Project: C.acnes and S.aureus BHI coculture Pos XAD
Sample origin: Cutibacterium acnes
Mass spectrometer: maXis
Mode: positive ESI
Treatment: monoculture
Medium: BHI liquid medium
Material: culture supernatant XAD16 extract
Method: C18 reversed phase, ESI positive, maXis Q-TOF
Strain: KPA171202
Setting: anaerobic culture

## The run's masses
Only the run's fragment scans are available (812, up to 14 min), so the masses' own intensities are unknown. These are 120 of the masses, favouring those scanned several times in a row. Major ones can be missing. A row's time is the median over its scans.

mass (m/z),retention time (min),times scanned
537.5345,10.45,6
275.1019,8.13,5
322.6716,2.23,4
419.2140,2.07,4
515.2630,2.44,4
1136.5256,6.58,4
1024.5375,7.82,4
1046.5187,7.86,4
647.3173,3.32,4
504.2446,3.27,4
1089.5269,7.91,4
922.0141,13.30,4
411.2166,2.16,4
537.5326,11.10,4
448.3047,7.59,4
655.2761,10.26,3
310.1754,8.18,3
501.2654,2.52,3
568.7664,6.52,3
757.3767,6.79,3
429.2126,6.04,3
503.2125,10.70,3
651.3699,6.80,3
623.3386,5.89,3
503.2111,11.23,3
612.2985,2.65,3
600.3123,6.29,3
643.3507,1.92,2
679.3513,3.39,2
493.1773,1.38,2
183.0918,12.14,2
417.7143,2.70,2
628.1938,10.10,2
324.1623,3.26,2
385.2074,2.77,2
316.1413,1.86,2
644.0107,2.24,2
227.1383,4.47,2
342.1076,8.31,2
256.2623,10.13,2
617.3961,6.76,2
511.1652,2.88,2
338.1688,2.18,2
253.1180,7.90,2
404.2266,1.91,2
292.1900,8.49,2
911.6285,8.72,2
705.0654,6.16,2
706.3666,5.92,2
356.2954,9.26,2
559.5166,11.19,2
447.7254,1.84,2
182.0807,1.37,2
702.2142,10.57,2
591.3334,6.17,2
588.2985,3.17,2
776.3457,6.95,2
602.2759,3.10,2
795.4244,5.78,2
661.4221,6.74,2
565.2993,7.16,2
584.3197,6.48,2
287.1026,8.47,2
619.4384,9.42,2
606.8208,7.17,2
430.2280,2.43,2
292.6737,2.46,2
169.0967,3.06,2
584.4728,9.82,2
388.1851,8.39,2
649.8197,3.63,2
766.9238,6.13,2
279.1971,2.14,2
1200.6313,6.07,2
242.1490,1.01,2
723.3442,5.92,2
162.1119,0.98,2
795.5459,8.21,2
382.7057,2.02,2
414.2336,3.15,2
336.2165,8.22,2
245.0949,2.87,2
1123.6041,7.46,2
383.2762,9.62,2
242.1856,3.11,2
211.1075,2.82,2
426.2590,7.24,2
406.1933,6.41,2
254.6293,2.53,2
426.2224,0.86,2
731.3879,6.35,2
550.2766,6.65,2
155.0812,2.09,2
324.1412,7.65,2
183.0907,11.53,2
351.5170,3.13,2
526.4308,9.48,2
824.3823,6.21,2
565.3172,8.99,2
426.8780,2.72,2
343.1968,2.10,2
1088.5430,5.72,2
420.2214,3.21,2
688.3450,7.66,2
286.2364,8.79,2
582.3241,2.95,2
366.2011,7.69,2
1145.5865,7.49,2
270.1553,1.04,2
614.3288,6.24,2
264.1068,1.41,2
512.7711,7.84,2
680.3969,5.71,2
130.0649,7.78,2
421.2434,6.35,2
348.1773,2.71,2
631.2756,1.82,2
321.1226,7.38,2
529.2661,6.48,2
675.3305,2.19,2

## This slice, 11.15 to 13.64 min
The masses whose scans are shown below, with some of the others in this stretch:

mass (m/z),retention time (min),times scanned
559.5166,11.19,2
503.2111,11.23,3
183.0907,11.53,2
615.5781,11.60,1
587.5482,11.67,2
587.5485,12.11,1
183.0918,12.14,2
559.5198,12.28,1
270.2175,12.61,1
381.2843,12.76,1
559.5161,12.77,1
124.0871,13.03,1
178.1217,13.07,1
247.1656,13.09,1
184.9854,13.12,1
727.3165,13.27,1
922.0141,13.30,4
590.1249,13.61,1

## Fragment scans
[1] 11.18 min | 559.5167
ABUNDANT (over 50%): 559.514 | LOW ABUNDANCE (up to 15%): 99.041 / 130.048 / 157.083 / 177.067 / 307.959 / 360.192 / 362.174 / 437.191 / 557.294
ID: The ion is C34H68N2NaO2+. This ion alone may not settle the call.

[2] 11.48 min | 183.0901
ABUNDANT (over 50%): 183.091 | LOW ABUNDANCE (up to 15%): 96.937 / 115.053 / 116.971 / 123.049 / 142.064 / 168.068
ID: The ion is C12H11N2+. Confidence 0.92.
Peak formulas, by exact mass:
115.053 C9H7+ (C3H4N2 lost)
142.064 C10H8N+ (C2H3N lost)
168.068 C11H8N2+•
183.091 C12H11N2+ (precursor)

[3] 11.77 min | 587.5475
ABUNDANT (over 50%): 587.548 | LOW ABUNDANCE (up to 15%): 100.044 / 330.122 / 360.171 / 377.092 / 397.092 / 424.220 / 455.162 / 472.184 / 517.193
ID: Ion formula probably C36H72N2NaO2+. This ion alone may not settle the call.

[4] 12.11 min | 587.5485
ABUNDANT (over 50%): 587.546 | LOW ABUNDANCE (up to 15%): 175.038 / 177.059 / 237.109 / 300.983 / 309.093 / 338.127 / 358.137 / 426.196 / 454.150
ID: Ion formula probably C36H72N2NaO2+. This ion alone may not settle the call.

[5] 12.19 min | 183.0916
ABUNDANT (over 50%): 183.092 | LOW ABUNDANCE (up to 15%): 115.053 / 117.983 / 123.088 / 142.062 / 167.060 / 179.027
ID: The ion is C12H11N2+.

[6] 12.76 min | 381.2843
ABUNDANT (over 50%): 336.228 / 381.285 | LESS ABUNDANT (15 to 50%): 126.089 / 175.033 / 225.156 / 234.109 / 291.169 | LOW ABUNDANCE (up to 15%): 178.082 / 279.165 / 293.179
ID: Neutral losses: C2H7N to 336.228.

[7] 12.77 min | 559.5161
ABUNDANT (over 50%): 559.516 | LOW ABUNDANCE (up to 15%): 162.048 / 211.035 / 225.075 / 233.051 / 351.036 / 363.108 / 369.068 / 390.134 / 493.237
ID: Ion formula probably C34H68N2NaO2+. This ion alone may not settle the call.

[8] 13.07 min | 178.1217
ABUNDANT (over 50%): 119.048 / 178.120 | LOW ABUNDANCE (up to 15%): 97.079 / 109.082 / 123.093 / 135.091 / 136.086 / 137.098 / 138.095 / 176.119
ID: Neutral losses: C3H9N to 119.048. By mass alone: 135.091 C8H11N2+. Formula candidates: C11H16NO+ 0.09.

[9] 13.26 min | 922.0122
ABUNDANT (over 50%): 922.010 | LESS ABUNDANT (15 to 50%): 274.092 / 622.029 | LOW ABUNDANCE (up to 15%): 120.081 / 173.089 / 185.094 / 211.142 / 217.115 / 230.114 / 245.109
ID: By mass alone: 120.081 C8H10N+.

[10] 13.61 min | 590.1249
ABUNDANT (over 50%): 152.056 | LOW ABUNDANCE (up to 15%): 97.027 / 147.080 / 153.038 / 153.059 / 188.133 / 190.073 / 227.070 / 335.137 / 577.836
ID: C19H25N7O13P+; most likely C19H24N7O13P as [M+H]+. No structure assigned. Confidence 0.88.
Chance of each structure for C19H24N7O13P [M+H]+:
10% Nc1nc2c(ncn2C2OC(CO)C(OP(=O)(O)OCC3OC(n4ccc(=O)[nH]c4=O)C(O)C3O)C2O)c(=O)[nH]1
6% N=c1nc(O)c2ncn(C3OC(COP(=O)(O)OC4C(O)C(CO)OC4n4ccc(O)nc4=O)C(O)C3O)c2[nH]1
5% Nc1nc2c(ncn2C2OC(COP(=O)(O)OC3C(CO)OC(n4ccc(=O)[nH]c4=O)C3O)C(O)C2O)c(=O)[nH]1
4% Nc1nc2c(ncn2C2OC(COP(=O)(O)OCC3OC(n4ccc(=O)[nH]c4=O)C(O)C3O)C(O)C2O)c(=O)[nH]1
75% none of these
Peak formulas, by exact mass:
152.056 C5H6N5O+
153.038 C4H9O6+

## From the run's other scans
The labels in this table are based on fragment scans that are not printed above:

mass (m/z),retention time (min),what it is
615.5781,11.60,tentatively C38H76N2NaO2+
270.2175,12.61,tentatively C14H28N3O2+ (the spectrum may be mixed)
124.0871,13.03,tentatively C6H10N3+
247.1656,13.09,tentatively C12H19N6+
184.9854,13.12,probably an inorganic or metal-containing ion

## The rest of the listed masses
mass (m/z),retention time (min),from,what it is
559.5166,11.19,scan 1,probably C34H68N2NaO2+
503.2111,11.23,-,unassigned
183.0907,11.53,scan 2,C12H11N2+
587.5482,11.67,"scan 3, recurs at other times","tentatively C36H72N2NaO2+ (perhaps background, or a peak's tail)"
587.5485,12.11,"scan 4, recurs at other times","tentatively C36H72N2NaO2+ (perhaps background, or a peak's tail)"
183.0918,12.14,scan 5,probably C12H11N2+
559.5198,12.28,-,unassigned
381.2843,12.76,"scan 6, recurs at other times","unassigned (perhaps background, or a peak's tail)"
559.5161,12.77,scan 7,tentatively C34H68N2NaO2+
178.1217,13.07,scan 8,unassigned
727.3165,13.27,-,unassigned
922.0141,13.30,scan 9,unassigned
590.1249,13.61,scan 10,probably C19H24N7O13P [M+H]+